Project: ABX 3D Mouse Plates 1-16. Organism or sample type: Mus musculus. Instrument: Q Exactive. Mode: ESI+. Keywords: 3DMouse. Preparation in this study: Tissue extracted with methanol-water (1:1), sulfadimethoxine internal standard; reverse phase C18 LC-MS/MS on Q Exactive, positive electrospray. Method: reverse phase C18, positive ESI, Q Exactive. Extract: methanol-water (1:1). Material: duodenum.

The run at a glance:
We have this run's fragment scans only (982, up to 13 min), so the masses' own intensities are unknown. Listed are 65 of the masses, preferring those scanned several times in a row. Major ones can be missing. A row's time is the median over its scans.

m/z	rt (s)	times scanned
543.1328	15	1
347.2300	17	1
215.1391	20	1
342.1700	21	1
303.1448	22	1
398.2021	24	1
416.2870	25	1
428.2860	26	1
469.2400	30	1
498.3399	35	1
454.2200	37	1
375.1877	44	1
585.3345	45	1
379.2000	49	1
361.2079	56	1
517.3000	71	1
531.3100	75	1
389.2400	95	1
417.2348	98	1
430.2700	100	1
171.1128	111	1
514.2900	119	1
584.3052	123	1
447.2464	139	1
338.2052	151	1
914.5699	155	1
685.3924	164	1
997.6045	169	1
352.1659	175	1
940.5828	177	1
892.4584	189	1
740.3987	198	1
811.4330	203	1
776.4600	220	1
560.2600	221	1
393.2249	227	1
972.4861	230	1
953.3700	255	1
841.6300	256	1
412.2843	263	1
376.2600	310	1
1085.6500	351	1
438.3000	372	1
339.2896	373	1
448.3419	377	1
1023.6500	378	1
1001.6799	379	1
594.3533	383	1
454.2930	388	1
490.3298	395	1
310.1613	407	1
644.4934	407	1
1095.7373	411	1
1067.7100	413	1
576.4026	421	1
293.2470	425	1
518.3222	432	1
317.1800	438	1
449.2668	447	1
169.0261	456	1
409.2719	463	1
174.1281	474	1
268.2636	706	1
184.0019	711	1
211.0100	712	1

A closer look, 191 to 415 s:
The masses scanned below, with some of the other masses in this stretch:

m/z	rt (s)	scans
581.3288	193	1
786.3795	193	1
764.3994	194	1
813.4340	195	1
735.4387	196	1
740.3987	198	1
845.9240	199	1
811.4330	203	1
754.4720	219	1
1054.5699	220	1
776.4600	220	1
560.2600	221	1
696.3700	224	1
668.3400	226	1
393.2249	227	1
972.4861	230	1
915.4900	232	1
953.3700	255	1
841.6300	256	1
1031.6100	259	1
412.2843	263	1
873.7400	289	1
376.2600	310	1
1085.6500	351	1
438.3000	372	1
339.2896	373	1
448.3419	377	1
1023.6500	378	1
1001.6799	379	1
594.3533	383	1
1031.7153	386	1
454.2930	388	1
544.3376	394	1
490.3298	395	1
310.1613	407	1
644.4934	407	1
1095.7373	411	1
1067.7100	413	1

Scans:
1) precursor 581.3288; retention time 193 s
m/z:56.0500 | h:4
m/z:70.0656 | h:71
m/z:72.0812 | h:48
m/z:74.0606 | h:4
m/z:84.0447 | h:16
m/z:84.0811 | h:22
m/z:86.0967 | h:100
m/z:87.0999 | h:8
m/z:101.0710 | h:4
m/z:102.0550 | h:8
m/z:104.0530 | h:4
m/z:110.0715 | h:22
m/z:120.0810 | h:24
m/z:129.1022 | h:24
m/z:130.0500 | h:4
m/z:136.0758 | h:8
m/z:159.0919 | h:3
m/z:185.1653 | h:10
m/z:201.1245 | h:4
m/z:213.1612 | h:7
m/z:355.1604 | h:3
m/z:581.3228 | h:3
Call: Small ions: 136.0758 C8H10NO+, 120.0810 C8H10N+, 110.0715 C5H8N3+, 102.0550 C4H8NO2+, 86.0967 C5H12N+, 84.0811 C5H10N+, 84.0447 C4H6NO+, 72.0812 C4H10N+, 70.0656 C4H8N+. Candidate ion formulas, none certain: C27H45N6O8+ 0.19.

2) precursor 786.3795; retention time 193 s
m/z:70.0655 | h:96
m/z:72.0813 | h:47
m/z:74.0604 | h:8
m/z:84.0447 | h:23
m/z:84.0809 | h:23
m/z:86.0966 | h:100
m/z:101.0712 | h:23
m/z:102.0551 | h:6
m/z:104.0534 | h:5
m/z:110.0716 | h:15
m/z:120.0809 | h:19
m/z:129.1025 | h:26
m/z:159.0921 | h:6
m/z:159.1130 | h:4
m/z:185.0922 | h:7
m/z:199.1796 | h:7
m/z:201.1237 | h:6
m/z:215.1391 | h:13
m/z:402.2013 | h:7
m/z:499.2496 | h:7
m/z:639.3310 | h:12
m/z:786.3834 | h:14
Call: [M+Na]+ of C39H53N7O9; probably CC(C)C(N)C(=O)NC(C(=O)NC(Cc1ccc(O)cc1)C(=O)N1CCCC1C(=O)NC(Cc1c[nH]c2ccccc12)C(=O)NC(C(=O)O)C(C)O)C(C)C or a near isomer. Another ion of the same compound would help confirm this.
Assigned peaks:
  m/z 70.0655 C4H8N+
  m/z 72.0813 C4H10N+
  m/z 74.0604 C3H8NO+
  m/z 84.0447 C4H6NO+
  m/z 84.0809 C5H10N+
  m/z 86.0966 C5H12N+
  m/z 101.0712 C4H9N2O+
  m/z 102.0551 C4H8NO2+
  m/z 110.0716 C5H8N3+
  m/z 120.0809 C8H10N+
  m/z 159.0921 C10H11N2+
  m/z 159.1130 C7H15N2O2+
  m/z 185.0922 C8H13N2O3+
  m/z 201.1237 C9H17N2O3+
  m/z 215.1391 C10H19N2O3+
  m/z 786.3834 C39H53N7NaO9+ (precursor)

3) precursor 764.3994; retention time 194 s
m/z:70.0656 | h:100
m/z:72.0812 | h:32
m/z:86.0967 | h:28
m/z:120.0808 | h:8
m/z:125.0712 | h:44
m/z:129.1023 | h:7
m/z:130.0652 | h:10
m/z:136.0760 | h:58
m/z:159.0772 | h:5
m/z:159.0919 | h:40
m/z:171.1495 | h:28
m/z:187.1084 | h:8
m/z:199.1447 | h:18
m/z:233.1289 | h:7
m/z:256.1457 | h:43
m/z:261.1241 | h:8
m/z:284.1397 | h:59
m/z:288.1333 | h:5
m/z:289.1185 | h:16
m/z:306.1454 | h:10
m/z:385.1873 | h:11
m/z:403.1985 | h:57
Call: Appears at about the same time as scan 2, and together they fit one molecule, C39H53N7O9, as [M+Na]+ there and [M+H]+ here. [M+H]+ of C39H53N7O9; probably CC(C)C(N)C(=O)NC(C(=O)NC(Cc1ccc(O)cc1)C(=O)N1CCCC1C(=O)NC(Cc1c[nH]c2ccccc12)C(=O)NC(C(=O)O)C(C)O)C(C)C or a near isomer. Class: Polypeptides.
Assigned peaks:
  m/z 70.0656 C4H8N+
  m/z 72.0812 C4H10N+
  m/z 86.0967 C5H12N+
  m/z 120.0808 C8H10N+
  m/z 125.0712 C6H9N2O+
  m/z 130.0652 C9H8N+
  m/z 136.0760 C8H10NO+
  m/z 159.0772 C6H11N2O3+
  m/z 159.0919 C10H11N2+
  m/z 171.1495 C9H19N2O+
  m/z 187.1084 C8H15N2O3+
  m/z 199.1447 C10H19N2O2+
  m/z 233.1289 C13H17N2O2+
  m/z 261.1241 C14H17N2O3+
  m/z 284.1397 C16H18N3O2+
  m/z 289.1185 C15H17N2O4+
  m/z 403.1985 C20H27N4O5+

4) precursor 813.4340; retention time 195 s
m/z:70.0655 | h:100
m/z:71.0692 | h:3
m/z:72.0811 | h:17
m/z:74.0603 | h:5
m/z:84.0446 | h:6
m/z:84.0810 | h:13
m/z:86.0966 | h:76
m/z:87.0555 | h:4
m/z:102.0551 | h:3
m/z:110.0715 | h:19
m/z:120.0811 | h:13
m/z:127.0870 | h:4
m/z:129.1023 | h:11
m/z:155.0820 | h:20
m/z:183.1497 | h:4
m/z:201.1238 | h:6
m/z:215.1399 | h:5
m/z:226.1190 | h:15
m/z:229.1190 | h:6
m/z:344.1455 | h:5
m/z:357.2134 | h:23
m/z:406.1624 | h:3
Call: Best ion formula, uncertain: C36H61N8O13+.
Assigned peaks:
  m/z 70.0655 C4H8N+
  m/z 72.0811 C4H10N+
  m/z 74.0603 C3H8NO+
  m/z 84.0446 C4H6NO+
  m/z 84.0810 C5H10N+
  m/z 86.0966 C5H12N+
  m/z 110.0715 C5H8N3+
  m/z 120.0811 C8H10N+
  m/z 155.0820 C7H11N2O2+
  m/z 183.1497 C10H19N2O+
  m/z 201.1238 C9H17N2O3+
  m/z 215.1399 C10H19N2O3+
  m/z 226.1190 C10H16N3O3+

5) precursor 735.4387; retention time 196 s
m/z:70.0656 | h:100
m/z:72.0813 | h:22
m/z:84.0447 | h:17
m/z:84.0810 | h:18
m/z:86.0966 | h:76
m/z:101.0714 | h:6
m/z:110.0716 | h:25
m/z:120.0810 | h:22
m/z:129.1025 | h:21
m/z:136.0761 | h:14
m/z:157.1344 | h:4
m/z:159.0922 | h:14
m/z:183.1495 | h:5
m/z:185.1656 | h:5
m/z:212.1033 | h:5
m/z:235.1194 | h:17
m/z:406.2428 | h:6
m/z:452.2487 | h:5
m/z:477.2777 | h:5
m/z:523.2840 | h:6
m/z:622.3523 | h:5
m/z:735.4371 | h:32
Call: Best ion formula, uncertain: C35H59N8O9+. Another ion of the same compound would help confirm this.
Assigned peaks:
  m/z 70.0656 C4H8N+
  m/z 72.0813 C4H10N+
  m/z 84.0447 C4H6NO+
  m/z 84.0810 C5H10N+
  m/z 86.0966 C5H12N+
  m/z 101.0714 C4H9N2O+
  m/z 110.0716 C5H8N3+
  m/z 120.0810 C8H10N+
  m/z 136.0761 C8H10NO+
  m/z 157.1344 C8H17N2O+
  m/z 159.0922 C10H11N2+
  m/z 183.1495 C10H19N2O+
  m/z 185.1656 C10H21N2O+
  m/z 212.1033 C9H14N3O3+
  m/z 235.1194 C11H15N4O2+
  m/z 477.2777 C18H37N8O7+
  m/z 523.2840 C19H39N8O9+
  m/z 735.4371 C35H59N8O9+ (precursor)

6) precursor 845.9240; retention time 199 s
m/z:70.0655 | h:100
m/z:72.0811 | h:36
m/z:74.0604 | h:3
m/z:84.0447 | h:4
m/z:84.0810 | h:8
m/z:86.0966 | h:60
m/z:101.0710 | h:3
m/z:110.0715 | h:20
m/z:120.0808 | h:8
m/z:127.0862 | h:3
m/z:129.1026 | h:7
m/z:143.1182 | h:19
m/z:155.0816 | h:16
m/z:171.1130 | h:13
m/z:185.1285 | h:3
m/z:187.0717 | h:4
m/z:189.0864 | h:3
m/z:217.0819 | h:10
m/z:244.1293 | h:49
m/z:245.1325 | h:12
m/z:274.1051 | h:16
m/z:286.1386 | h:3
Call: Small ions: 171.1130 C8H15N2O2+, 155.0816 C7H11N2O2+, 143.1182 C7H15N2O+, 120.0808 C8H10N+, 110.0715 C5H8N3+, 86.0966 C5H12N+, 84.0810 C5H10N+, 72.0811 C4H10N+, 70.0655 C4H8N+.

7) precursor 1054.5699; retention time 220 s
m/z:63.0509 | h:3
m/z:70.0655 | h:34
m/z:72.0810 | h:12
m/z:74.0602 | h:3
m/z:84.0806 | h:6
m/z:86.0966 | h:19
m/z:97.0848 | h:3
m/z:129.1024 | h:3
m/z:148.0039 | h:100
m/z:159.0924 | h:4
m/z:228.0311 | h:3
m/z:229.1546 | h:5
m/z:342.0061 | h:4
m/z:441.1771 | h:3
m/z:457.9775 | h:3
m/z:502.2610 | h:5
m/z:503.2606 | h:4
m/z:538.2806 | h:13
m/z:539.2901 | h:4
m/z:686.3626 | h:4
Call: Small ions: 86.0966 C5H12N+, 84.0806 C5H10N+, 72.0810 C4H10N+, 70.0655 C4H8N+.

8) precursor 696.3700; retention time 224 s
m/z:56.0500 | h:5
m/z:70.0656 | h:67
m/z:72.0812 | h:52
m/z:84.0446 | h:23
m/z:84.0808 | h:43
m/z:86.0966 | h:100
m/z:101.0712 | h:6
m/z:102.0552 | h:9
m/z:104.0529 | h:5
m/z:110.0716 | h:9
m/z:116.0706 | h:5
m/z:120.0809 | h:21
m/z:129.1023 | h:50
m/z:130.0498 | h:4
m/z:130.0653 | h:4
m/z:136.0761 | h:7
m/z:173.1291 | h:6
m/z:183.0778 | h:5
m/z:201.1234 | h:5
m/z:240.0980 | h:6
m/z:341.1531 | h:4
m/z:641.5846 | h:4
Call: Small ions: 136.0761 C8H10NO+, 120.0809 C8H10N+, 110.0716 C5H8N3+, 102.0552 C4H8NO2+, 101.0712 C4H9N2O+, 86.0966 C5H12N+, 84.0808 C5H10N+, 84.0446 C4H6NO+, 72.0812 C4H10N+, 70.0656 C4H8N+, 56.0500 C3H6N+.

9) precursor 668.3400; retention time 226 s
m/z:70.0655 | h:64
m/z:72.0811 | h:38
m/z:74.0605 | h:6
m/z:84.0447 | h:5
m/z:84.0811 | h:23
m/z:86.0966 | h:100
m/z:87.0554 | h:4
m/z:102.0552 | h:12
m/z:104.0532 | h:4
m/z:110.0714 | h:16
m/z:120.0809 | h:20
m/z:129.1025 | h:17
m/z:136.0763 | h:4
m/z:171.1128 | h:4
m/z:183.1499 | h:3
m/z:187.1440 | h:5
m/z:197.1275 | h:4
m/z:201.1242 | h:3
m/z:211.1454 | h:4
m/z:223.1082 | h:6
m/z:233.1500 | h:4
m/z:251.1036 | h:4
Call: Small ions: 120.0809 C8H10N+, 110.0714 C5H8N3+, 102.0552 C4H8NO2+, 86.0966 C5H12N+, 84.0811 C5H10N+, 74.0605 C3H8NO+, 72.0811 C4H10N+, 70.0655 C4H8N+.

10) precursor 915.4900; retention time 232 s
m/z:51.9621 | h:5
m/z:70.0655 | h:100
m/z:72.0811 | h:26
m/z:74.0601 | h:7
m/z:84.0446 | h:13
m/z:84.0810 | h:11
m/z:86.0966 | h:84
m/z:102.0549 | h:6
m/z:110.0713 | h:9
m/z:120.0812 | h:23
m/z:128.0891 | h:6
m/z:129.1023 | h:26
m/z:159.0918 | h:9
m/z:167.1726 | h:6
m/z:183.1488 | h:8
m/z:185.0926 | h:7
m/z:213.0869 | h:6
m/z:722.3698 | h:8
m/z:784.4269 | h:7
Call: Small ions: 159.0918 C10H11N2+, 120.0812 C8H10N+, 110.0713 C5H8N3+, 102.0549 C4H8NO2+, 86.0966 C5H12N+, 84.0810 C5H10N+, 84.0446 C4H6NO+, 74.0601 C3H8NO+, 72.0811 C4H10N+, 70.0655 C4H8N+.

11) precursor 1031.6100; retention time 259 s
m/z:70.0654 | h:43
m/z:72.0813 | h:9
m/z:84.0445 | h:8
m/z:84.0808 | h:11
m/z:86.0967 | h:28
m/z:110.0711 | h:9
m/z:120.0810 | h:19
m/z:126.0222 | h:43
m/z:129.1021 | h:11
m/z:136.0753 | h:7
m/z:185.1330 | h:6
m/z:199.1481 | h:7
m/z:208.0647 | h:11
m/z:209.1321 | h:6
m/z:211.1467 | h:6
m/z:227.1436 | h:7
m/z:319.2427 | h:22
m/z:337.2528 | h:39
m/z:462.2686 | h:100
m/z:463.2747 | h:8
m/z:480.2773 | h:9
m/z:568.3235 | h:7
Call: Small ions: 120.0810 C8H10N+, 110.0711 C5H8N3+, 86.0967 C5H12N+, 84.0808 C5H10N+, 84.0445 C4H6NO+, 72.0813 C4H10N+, 70.0654 C4H8N+.

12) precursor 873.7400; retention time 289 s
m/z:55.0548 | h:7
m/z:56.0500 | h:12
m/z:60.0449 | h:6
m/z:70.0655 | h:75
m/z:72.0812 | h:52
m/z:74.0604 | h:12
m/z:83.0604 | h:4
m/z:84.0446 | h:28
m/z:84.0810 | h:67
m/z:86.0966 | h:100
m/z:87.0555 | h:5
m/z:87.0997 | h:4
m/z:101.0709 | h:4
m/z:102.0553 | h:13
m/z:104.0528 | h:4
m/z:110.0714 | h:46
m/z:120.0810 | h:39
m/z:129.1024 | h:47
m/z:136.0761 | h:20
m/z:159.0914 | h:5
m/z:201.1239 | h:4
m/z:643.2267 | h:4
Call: Small ions: 136.0761 C8H10NO+, 120.0810 C8H10N+, 110.0714 C5H8N3+, 102.0553 C4H8NO2+, 87.0555 C3H7N2O+, 86.0966 C5H12N+, 84.0810 C5H10N+, 84.0446 C4H6NO+, 74.0604 C3H8NO+, 72.0812 C4H10N+, 70.0655 C4H8N+, 60.0449 C2H6NO+, 56.0500 C3H6N+, 55.0548 C4H7+.

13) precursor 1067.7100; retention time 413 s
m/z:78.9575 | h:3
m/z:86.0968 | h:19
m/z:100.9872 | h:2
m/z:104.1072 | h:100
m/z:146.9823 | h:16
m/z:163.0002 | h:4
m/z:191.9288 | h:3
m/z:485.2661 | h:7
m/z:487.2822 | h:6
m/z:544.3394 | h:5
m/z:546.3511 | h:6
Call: Small ions: 104.1072 C5H14NO+, 86.0968 C5H12N+.

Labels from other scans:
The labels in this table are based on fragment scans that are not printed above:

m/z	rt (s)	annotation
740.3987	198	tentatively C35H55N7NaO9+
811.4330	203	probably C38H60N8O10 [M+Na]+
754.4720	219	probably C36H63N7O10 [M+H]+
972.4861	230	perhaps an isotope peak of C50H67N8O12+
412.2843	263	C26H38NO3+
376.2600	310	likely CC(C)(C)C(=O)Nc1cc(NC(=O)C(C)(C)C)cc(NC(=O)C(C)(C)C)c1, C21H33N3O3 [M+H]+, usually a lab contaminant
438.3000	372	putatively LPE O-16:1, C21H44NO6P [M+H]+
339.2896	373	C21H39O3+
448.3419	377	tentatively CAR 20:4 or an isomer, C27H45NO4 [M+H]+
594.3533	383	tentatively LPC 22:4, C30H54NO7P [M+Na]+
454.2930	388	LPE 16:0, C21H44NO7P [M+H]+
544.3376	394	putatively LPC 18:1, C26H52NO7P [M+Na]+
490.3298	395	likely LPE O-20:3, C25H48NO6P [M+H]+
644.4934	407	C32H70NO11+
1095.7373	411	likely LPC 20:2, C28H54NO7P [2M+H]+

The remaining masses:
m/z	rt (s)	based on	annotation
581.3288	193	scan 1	unlabelled
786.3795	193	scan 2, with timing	probably [M+Na]+ of the molecule that gives 764.3994 (C39H53N7O9)
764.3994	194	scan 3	likely CC(C)C(N)C(=O)NC(C(=O)NC(Cc1ccc(O)cc1)C(=O)N1CCCC1C(=O)NC(Cc1c[nH]c2ccccc12)C(=O)NC(C(=O)O)C(C)O)C(C)C or an isomer, C39H53N7O9 [M+H]+
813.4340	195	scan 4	tentatively C36H61N8O13+
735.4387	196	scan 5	tentatively C35H59N8O9+
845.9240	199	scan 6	unlabelled
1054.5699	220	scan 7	unlabelled
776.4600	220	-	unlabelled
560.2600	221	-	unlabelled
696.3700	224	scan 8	unlabelled
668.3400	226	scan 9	unlabelled
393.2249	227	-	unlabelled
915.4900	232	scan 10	unlabelled
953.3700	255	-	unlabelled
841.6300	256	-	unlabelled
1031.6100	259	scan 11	unlabelled
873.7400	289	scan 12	unlabelled
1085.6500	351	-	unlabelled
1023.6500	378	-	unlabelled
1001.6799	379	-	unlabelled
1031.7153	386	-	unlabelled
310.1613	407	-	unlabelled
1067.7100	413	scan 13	unlabelled

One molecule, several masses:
- At 194 s, 2 masses probably come from one molecule, likely CC(C)C(N)C(=O)NC(C(=O)NC(Cc1ccc(O)cc1)C(=O)N1CCCC1C(=O)NC(Cc1c[nH]c2ccccc12)C(=O)NC(C(=O)O)C(C)O)C(C)C or an isomer (C39H53N7O9): 764.3994 [M+H]+ and 786.3795 [M+Na]+.